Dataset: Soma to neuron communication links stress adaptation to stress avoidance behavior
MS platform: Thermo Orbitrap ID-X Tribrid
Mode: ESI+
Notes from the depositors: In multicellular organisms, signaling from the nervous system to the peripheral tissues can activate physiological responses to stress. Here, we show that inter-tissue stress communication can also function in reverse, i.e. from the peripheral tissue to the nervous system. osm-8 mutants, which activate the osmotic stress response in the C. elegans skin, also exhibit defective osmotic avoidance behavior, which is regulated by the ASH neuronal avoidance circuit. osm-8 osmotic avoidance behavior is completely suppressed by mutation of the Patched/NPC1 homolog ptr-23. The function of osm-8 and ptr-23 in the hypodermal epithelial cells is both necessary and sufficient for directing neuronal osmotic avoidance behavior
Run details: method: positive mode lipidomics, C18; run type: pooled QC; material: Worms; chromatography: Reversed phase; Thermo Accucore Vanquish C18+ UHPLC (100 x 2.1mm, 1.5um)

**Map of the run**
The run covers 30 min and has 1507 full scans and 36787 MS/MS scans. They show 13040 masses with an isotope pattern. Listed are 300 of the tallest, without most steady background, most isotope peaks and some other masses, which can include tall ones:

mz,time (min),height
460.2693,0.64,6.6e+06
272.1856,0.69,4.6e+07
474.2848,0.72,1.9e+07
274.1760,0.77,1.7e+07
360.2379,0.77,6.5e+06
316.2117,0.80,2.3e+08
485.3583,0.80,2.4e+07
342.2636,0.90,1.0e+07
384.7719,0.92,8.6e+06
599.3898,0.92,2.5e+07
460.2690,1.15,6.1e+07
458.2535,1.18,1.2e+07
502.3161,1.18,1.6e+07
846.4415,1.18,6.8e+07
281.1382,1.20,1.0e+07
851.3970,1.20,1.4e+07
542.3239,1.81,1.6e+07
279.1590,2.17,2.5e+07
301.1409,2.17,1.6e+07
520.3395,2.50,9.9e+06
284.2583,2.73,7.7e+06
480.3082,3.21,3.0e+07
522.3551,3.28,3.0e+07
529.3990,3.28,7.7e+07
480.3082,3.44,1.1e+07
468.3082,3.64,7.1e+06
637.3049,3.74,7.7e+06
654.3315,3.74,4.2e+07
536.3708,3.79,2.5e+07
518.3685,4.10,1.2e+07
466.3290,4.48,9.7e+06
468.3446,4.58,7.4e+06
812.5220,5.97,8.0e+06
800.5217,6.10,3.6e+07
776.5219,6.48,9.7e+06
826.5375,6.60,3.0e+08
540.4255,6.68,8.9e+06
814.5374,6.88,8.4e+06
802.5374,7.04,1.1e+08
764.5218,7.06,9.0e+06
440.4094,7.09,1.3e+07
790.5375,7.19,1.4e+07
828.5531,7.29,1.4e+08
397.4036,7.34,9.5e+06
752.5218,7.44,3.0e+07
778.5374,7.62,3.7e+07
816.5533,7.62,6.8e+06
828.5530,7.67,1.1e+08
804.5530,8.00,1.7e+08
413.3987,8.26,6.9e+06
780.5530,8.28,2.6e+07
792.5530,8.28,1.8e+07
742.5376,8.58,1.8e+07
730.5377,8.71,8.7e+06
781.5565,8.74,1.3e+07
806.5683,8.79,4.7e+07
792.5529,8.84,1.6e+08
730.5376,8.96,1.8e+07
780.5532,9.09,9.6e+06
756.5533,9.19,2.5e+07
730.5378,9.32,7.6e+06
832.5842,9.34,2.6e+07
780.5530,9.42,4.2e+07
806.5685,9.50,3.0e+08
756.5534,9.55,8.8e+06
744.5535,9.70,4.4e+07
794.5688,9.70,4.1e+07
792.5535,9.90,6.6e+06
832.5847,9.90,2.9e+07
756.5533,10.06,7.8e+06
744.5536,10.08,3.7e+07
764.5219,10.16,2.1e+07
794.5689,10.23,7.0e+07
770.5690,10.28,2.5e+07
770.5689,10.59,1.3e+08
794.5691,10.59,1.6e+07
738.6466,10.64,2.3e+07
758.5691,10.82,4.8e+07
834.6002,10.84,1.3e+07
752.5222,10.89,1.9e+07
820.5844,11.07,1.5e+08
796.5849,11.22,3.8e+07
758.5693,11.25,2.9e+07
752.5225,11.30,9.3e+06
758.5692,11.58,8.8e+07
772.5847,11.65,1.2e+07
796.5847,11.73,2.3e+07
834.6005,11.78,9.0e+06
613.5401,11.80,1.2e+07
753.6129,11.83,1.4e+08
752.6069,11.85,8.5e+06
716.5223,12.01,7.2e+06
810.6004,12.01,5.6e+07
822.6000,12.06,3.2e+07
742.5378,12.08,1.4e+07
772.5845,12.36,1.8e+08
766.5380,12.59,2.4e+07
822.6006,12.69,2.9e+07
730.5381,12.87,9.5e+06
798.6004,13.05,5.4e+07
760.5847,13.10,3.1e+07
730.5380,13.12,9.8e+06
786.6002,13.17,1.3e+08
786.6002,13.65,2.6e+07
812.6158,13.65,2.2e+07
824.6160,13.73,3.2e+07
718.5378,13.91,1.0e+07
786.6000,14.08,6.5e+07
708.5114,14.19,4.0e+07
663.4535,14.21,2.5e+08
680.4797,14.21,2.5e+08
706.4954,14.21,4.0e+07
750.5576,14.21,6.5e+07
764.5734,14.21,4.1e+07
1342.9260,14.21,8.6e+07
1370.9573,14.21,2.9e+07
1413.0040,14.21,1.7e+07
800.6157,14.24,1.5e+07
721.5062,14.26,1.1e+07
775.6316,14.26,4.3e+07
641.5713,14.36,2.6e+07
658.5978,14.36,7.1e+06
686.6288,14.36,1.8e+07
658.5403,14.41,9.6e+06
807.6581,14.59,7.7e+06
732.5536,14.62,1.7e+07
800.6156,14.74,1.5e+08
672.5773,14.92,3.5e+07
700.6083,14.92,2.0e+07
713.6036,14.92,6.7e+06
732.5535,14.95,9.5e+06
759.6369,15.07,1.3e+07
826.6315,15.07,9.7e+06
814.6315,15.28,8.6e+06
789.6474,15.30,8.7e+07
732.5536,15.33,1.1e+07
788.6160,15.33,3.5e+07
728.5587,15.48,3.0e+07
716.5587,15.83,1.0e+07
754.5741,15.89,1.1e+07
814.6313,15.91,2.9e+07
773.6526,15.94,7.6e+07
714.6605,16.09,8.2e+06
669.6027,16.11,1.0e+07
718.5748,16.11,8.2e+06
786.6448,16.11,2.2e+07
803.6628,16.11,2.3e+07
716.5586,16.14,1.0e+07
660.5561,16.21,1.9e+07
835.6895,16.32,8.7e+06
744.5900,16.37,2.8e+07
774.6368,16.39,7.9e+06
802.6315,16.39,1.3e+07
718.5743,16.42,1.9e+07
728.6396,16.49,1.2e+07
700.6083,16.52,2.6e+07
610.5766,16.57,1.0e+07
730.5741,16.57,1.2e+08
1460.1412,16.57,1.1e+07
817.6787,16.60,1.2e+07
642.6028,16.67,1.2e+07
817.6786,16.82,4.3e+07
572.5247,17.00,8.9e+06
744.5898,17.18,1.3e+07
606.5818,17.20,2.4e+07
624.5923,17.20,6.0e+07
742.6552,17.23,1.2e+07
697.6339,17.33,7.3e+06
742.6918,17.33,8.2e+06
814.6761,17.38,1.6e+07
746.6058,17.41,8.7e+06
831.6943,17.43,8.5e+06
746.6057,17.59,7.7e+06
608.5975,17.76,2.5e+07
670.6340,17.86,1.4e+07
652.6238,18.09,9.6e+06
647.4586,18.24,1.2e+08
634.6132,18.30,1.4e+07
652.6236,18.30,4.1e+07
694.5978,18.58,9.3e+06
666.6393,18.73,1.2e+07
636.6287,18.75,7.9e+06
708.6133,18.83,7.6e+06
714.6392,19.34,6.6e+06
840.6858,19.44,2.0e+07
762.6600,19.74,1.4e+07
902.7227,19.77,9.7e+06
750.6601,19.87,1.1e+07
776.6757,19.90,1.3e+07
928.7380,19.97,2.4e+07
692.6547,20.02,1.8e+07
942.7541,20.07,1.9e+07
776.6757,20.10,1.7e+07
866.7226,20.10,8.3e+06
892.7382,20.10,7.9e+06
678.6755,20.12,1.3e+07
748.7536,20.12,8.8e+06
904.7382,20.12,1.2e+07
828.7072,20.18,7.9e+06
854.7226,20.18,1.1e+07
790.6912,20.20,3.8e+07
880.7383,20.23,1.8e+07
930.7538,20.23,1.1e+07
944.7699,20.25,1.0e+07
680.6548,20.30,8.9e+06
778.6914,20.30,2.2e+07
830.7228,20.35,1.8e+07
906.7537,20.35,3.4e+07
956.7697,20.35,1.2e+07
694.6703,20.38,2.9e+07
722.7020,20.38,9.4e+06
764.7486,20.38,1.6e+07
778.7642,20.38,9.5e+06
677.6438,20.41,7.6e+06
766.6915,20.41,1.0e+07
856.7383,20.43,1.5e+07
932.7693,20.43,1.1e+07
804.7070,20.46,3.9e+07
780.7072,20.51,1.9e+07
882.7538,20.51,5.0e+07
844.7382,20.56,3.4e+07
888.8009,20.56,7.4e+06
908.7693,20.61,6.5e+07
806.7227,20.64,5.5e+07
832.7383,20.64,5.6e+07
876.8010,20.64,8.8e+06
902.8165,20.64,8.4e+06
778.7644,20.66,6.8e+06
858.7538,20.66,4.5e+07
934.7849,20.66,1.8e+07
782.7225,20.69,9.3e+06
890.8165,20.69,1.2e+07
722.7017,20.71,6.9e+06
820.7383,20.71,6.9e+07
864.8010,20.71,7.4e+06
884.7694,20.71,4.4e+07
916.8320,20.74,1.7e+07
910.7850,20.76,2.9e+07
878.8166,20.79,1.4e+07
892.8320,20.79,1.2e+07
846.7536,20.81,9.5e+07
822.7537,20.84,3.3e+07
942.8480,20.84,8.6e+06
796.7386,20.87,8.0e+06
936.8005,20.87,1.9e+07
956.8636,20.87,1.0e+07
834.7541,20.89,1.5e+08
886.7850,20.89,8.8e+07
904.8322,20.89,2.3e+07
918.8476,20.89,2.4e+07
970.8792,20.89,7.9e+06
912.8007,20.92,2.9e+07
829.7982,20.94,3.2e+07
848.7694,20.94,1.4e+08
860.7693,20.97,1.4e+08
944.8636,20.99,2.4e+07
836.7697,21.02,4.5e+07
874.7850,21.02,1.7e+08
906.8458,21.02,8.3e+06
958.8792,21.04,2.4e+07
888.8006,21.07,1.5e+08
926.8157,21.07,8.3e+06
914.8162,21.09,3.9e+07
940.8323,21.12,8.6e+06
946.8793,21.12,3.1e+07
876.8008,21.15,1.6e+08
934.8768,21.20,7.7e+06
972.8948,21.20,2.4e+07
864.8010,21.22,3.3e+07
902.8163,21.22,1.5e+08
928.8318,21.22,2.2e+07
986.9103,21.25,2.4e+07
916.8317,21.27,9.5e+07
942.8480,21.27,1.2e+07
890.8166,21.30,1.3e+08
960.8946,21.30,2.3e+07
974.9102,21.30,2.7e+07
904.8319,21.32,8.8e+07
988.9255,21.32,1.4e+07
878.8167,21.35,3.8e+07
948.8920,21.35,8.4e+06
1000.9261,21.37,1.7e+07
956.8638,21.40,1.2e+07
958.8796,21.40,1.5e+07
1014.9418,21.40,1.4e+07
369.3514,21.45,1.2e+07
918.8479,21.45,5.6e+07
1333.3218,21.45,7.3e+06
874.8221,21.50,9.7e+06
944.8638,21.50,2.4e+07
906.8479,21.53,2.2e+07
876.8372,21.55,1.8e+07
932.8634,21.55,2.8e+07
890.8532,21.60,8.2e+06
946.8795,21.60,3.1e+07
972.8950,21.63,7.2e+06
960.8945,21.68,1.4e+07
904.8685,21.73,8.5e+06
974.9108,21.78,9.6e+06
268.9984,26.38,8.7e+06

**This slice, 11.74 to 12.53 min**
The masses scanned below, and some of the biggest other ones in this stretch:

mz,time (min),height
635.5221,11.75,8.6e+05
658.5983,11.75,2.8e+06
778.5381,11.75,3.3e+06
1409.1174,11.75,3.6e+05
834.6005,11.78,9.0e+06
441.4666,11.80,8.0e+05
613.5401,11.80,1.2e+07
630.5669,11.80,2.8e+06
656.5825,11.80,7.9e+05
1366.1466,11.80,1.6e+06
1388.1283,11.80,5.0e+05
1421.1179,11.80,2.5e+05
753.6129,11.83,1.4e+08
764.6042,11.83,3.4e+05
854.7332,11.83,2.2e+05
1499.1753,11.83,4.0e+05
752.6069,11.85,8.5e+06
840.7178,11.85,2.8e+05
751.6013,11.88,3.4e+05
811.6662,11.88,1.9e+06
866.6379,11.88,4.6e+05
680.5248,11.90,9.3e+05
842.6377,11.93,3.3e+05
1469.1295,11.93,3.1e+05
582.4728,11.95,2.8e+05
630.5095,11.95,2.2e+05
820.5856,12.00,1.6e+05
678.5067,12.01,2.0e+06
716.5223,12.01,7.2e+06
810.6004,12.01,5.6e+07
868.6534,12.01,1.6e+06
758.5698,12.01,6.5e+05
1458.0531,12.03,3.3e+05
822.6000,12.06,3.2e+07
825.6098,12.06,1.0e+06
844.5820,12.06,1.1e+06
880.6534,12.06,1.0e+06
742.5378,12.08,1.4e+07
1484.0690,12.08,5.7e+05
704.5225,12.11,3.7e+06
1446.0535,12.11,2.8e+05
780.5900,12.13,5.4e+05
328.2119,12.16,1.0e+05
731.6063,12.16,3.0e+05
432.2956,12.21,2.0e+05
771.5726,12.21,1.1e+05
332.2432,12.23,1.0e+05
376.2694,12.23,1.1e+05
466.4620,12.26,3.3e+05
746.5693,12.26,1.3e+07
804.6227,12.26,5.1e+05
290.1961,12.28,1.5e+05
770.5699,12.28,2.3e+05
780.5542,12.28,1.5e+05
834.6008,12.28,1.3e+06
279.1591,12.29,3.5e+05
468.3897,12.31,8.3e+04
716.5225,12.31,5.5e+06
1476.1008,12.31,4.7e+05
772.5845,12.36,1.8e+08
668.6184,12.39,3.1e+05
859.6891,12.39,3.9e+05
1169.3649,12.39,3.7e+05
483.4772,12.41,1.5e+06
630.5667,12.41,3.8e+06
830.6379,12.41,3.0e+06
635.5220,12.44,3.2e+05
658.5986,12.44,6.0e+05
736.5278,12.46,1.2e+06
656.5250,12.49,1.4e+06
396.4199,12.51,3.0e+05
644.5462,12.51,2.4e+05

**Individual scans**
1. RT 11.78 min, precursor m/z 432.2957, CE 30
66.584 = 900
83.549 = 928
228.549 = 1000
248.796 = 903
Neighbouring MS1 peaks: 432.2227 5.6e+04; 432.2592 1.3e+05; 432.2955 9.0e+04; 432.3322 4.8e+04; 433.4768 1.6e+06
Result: Tentative composition C22H42NO7+. A better scan would help confirm this. Some main peaks are unassigned, so the spectrum may be mixed. The spectrum may be mixed.

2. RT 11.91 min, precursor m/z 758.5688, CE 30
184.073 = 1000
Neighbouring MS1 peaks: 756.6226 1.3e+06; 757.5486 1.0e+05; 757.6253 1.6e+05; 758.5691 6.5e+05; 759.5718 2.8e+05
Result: PC 34:2, C42H80NO8P, [M+H]+; phosphatidylcholine by its class-specific fragments.
Assigned peaks:
  184.073 C5H15NO4P+

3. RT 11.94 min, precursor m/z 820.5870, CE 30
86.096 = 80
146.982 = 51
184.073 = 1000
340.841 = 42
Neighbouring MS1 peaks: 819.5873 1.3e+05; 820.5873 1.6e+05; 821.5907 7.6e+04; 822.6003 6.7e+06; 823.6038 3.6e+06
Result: Ion C47H83NO8P+, likely [M+H]+ of C47H82NO8P; structure open. Estimated probability 0.95.
Assigned peaks:
  184.073 C5H15NO4P+
  86.096 C5H12N+

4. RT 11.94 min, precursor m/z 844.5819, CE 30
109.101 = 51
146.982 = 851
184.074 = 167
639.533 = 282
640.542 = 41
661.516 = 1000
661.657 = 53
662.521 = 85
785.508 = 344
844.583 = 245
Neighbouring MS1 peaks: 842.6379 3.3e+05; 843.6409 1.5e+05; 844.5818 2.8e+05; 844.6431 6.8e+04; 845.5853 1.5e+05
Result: Ion C47H84NNaO8P+, likely [M+Na]+ of C47H84NO8P; structure open. Estimated probability 0.98. Class: Glycerophospholipids.
Assigned peaks:
  844.583 precursor
  785.508 C44H75NaO8P+ (C3H9N lost)
  639.533 C42H71O4+
  146.982 C2H5NaO4P+
  109.101 C8H13+

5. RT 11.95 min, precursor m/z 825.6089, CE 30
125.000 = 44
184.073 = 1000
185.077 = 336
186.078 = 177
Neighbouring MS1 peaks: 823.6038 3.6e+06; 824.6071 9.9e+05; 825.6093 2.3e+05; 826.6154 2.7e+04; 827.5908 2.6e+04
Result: Tentative composition C44H87N2NaO8P+. This ion alone may not settle the call. Estimated probability 0.87.

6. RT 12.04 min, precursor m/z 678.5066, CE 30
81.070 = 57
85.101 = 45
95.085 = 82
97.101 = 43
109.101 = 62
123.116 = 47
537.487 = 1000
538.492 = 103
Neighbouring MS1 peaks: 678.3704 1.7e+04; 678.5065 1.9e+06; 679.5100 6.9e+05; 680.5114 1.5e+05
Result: Lipid: PE 31:0 (C36H72NO8P, [M+H]+).
Assigned peaks:
  537.487 C34H65O4+ (C2H8NO4P lost)
  123.116 C9H15+
  109.101 C8H13+
  97.101 C7H13+
  95.085 C7H11+
  85.101 C6H13+
  81.070 C6H9+

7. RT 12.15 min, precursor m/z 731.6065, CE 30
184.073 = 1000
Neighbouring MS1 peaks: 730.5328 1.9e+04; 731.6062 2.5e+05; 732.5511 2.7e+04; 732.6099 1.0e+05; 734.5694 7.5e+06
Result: Composition C41H84N2O6P+; not identified further. Estimated probability 0.99. Class: Sphingolipids.
Assigned peaks:
  184.073 C5H15NO4P+

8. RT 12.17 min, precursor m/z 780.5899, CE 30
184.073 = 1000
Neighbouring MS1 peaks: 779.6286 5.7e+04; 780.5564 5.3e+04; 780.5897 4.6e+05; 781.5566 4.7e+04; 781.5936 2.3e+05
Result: Composition C45H83NO7P+; not identified further. Estimated probability 0.99. Class: Glycerophospholipids.
Assigned peaks:
  184.073 C5H15NO4P+

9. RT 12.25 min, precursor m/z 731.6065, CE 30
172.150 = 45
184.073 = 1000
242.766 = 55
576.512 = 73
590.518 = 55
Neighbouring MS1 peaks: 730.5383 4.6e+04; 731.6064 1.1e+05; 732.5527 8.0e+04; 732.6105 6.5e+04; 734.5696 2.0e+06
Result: Level 3: SM 36:1;O2 | C41H83N2O6P | [M+H]+.
Assigned peaks:
  576.512 C33H71NO4P+ (C8H13NO2 lost)
  184.073 C5H15NO4P+

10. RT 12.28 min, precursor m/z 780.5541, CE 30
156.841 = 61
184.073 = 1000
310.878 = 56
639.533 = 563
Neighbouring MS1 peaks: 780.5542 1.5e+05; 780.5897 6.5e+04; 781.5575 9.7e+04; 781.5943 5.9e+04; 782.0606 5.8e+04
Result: Composition C44H79NO8P+; not identified further. Estimated probability 0.96. Class: Glycerophospholipids.
Assigned peaks:
  639.533 C42H71O4+ (C2H8NO4P lost)
  184.073 C5H15NO4P+

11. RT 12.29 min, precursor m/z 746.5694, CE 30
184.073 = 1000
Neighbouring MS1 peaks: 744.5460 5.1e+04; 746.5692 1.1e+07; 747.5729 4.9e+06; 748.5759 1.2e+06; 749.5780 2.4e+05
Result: Ion C41H81NO8P+, likely [M+H]+ of C41H80NO8P; structure open. Estimated probability 0.95. Class: Glycerophospholipids.
Assigned peaks:
  184.073 C5H15NO4P+

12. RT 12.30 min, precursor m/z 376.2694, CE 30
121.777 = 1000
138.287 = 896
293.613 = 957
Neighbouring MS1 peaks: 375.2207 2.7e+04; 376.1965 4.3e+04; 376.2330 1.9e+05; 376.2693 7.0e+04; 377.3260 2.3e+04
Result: Tentative composition C19H38NO6+. A better scan would help confirm this. Some main peaks are unassigned, so the spectrum may be mixed. The spectrum may be mixed.

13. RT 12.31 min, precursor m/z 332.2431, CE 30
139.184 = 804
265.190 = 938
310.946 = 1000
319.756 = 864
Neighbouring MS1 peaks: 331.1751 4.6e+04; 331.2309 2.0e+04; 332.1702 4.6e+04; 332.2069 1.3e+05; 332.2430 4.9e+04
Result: Tentative composition C17H34NO5+. A better scan would help confirm this. Some main peaks are unassigned, so the spectrum may be mixed. The spectrum may be mixed.

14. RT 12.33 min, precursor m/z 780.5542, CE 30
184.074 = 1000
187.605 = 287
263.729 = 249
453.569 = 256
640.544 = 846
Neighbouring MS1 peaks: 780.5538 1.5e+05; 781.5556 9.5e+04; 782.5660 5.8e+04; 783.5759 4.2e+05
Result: Tentative composition C44H79NO8P+.

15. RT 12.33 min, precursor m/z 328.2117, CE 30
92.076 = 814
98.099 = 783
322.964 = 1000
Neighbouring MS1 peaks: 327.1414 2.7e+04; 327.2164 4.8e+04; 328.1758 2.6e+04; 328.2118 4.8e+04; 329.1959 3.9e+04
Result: Tentative composition C17H30NO5+. This ion alone may not settle the call. Some main peaks are unassigned, so the spectrum may be mixed.

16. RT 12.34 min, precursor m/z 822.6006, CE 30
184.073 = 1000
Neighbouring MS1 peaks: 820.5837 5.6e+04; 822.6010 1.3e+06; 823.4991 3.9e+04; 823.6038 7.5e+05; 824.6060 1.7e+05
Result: This mass peaks at the same time as that of scan 4, and together they fit one molecule, C47H84NO8P, as [M+Na]+ there and [M+H]+ here. That would make the ion C47H85NO8P+.
Assigned peaks:
  184.073 C5H15NO4P+

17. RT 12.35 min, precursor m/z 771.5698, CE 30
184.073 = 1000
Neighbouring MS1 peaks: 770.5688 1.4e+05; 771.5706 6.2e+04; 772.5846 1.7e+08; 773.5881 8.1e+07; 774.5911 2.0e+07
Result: [M+H]+ of C43H80NO8P; a weak lead is PE-NMe2(18:2(9Z,12Z)/18:1(9Z)), CCCCCC=CCC=CCCCCCCCC(=O)OCC(COP(=O)(O)OCCN(C)C)OC(=O)CCCCCCCC=CCCCCCCCC or something close to it. Estimated probability 0.52. Class: Glycerophospholipids. What was isolated is the M+1 isotope of that ion. The spectrum may be mixed.

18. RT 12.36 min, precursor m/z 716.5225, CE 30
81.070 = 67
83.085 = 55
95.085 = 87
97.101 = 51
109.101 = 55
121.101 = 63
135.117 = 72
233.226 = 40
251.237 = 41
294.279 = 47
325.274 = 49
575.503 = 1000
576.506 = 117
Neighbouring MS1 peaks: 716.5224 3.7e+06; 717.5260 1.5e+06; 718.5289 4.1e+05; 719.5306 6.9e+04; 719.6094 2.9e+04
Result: [M+H]+ of PE 34:2, C39H74NO8P (rule-based lipid annotation).
Assigned peaks:
  575.503 C37H67O4+ (C2H8NO4P lost)
  325.274 C20H37O3+
  294.279 C19H36NO+
  251.237 C17H31O+
  233.226 C17H29+
  135.117 C10H15+
  121.101 C9H13+
  109.101 C8H13+
  97.101 C7H13+
  95.085 C7H11+
  83.085 C6H11+
  81.070 C6H9+

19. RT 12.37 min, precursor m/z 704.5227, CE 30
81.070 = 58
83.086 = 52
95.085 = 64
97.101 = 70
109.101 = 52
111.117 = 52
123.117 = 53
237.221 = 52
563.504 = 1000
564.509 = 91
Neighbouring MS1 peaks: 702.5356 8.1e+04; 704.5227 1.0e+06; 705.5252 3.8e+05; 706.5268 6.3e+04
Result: phosphatidylethanolamine; PE 33:1; C38H74NO8P; [M+H]+.
Assigned peaks:
  563.504 C36H67O4+ (C2H8NO4P lost)
  237.221 C16H29O+
  123.117 C9H15+
  111.117 C8H15+
  109.101 C8H13+
  97.101 C7H13+
  95.085 C7H11+
  83.086 C6H11+
  81.070 C6H9+

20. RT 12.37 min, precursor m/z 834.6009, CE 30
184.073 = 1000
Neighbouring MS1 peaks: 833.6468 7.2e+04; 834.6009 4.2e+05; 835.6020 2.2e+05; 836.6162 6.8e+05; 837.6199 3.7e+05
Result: PC 40:6, C48H84NO8P, [M+H]+; phosphatidylcholine by its class-specific fragments.
Assigned peaks:
  184.073 C5H15NO4P+

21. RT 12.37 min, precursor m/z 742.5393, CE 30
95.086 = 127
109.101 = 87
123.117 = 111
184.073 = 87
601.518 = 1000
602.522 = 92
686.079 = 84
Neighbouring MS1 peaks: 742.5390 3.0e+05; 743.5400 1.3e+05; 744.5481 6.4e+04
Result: Composition C41H77NO8P+; not identified further. Estimated probability 1.00. Class: Glycerophospholipids.
Assigned peaks:
  601.518 C39H69O4+ (C2H8NO4P lost)
  184.073 C5H15NO4P+
  123.117 C9H15+
  109.101 C8H13+
  95.086 C7H11+

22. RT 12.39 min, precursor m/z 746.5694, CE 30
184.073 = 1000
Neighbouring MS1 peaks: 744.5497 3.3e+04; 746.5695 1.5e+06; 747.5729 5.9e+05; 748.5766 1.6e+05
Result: Ion C41H81NO8P+, likely [M+H]+ of C41H80NO8P; structure open. Estimated probability 0.95. Class: Glycerophospholipids.
Assigned peaks:
  184.073 C5H15NO4P+

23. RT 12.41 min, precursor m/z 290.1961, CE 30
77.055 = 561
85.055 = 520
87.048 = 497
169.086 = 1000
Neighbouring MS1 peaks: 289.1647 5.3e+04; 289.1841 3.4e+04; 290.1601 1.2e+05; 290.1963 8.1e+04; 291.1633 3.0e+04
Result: Tentative composition C14H28NO5+. A better scan would help confirm this. Some main peaks are unassigned, so the spectrum may be mixed. The spectrum may be mixed.

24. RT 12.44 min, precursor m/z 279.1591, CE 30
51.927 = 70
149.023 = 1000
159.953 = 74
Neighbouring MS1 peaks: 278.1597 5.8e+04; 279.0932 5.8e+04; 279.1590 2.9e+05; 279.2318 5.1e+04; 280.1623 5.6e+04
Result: Composition C16H23O4+; not identified further. Estimated probability 0.95. Class: Benzene and substituted derivatives.
Candidates for C16H22O4 [M+H]+, with the chance of each:
  26% Dibutyl phthalate, CCCCOC(=O)c1ccccc1C(=O)OCCCC
  6% Diisobutyl phthalate, CC(C)COC(=O)c1ccccc1C(=O)OCC(C)C
  5% Octyl hydrogen phthalate, CCCCCCCCOC(=O)c1ccccc1C(=O)O
  63% not listed
Assigned peaks:
  149.023 C8H5O3+ (C8H18O lost)

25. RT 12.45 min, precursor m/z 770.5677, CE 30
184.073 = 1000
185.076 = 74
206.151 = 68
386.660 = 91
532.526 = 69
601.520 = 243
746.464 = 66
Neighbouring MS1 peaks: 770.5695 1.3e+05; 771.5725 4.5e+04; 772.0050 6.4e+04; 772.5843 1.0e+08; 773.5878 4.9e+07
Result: Tentative composition C43H81NO8P+. Estimated probability 0.57.
Assigned peaks:
  601.520 C39H69O4+ (C4H12NO4P lost)
  184.073 C5H15NO4P+

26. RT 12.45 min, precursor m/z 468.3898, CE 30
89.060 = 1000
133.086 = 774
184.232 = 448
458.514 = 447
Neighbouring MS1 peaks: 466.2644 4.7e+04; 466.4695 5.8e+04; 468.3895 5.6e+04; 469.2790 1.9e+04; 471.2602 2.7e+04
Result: Tentative composition C24H54NO7+. A better scan would help confirm this. Estimated probability 0.70.
Candidates for C24H50O7 [M+NH4]+, with the chance of each:
  11% Hexaethylene glycol monododecyl ether, CCCCCCCCCCCCOCCOCCOCCOCCOCCOCCO
  89% not listed

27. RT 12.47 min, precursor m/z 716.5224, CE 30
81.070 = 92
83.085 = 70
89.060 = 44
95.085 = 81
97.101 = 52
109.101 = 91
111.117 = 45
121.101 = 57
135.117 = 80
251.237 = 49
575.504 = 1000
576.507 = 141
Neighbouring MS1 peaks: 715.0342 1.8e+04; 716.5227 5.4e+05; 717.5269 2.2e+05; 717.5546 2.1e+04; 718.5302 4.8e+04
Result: phosphatidylethanolamine; PE 34:2; C39H74NO8P; [M+H]+.
Assigned peaks:
  575.504 C37H67O4+ (C2H8NO4P lost)
  251.237 C17H31O+
  135.117 C10H15+
  121.101 C9H13+
  111.117 C8H15+
  109.101 C8H13+
  97.101 C7H13+
  95.085 C7H11+
  83.085 C6H11+
  81.070 C6H9+

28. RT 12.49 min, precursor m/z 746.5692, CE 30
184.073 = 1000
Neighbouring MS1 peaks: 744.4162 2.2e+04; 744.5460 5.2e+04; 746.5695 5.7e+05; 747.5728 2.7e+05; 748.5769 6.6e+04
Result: Ion C41H81NO8P+, likely [M+H]+ of C41H80NO8P; structure open. Estimated probability 0.97. Class: Glycerophospholipids.
Assigned peaks:
  184.073 C5H15NO4P+

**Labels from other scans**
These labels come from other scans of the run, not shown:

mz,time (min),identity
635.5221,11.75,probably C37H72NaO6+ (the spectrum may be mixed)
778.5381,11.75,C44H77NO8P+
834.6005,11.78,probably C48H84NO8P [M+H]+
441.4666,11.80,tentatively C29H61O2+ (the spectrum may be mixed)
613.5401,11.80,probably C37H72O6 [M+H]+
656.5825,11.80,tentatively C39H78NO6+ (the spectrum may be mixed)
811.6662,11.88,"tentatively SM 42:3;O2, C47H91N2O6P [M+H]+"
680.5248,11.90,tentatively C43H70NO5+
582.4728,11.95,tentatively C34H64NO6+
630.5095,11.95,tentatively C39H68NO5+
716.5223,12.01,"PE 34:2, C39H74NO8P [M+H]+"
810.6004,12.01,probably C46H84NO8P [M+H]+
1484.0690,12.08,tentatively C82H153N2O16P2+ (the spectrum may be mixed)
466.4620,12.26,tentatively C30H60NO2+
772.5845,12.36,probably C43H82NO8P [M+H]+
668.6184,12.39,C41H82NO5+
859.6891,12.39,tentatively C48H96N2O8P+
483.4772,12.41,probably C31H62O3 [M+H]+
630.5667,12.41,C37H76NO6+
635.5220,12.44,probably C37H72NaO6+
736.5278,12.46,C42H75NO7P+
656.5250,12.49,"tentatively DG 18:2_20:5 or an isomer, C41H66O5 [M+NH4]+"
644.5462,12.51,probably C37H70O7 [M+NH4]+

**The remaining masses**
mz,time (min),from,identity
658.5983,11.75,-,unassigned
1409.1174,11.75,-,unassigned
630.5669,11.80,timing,probably [M+NH4]+ of the molecule that gives 613.5401 (C37H72O6)
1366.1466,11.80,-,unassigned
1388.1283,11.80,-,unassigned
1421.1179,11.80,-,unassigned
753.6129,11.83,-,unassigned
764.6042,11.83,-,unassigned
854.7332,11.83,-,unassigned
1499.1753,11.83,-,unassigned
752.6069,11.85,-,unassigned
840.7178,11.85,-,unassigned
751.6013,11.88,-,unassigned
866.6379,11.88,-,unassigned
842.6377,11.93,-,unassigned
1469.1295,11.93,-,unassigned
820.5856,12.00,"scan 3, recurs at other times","probably C47H82NO8P [M+H]+ (perhaps background, or a peak's tail)"
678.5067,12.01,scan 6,"PE 31:0, C36H72NO8P [M+H]+"
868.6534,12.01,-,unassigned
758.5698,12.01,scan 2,"PC 34:2, C42H80NO8P [M+H]+"
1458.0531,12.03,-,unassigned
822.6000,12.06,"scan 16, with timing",probably [M+H]+ of the molecule that gives 844.5820 (C47H84NO8P)
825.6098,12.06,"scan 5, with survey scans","probably an isotope peak of 822.6000, and not the ion that its scan alone suggests"
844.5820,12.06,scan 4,probably C47H84NO8P [M+Na]+
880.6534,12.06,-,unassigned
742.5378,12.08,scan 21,C41H77NO8P+
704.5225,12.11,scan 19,"PE 33:1, C38H74NO8P [M+H]+"
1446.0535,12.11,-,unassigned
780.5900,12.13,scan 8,C45H83NO7P+
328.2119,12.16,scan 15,tentatively C17H30NO5+ (the spectrum may be mixed)
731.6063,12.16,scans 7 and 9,"SM 36:1;O2, C41H83N2O6P [M+H]+"
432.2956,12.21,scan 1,tentatively C22H42NO7+ (the spectrum may be mixed)
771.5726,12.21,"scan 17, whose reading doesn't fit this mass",unassigned
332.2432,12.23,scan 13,tentatively C17H34NO5+ (the spectrum may be mixed)
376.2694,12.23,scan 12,tentatively C19H38NO6+ (the spectrum may be mixed)
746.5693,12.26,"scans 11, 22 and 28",probably C41H80NO8P [M+H]+
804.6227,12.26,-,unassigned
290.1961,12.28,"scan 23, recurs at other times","tentatively C14H28NO5+ (the spectrum may be mixed) (perhaps background, or a peak's tail)"
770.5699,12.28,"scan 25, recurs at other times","tentatively C43H81NO8P+ (perhaps background, or a peak's tail)"
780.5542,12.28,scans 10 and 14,C44H79NO8P+
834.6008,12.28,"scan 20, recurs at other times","PC 40:6, C48H84NO8P [M+H]+ (perhaps background, or a peak's tail)"
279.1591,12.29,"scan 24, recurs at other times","C16H23O4+ (perhaps background, or a peak's tail)"
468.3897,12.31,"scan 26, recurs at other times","tentatively C24H54NO7+ (perhaps background, or a peak's tail)"
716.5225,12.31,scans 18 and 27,"PE 34:2, C39H74NO8P [M+H]+"
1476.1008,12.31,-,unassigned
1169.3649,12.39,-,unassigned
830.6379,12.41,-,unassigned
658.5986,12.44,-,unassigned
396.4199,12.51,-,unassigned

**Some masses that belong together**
- At 11.80 min, 2 masses probably come from one molecule, C37H72O6: 613.5401 [M+H]+ and 630.5669 [M+NH4]+.
- At 12.06 min, 2 masses probably come from one molecule, C47H84NO8P: 844.5820 [M+Na]+ and 822.6000 [M+H]+.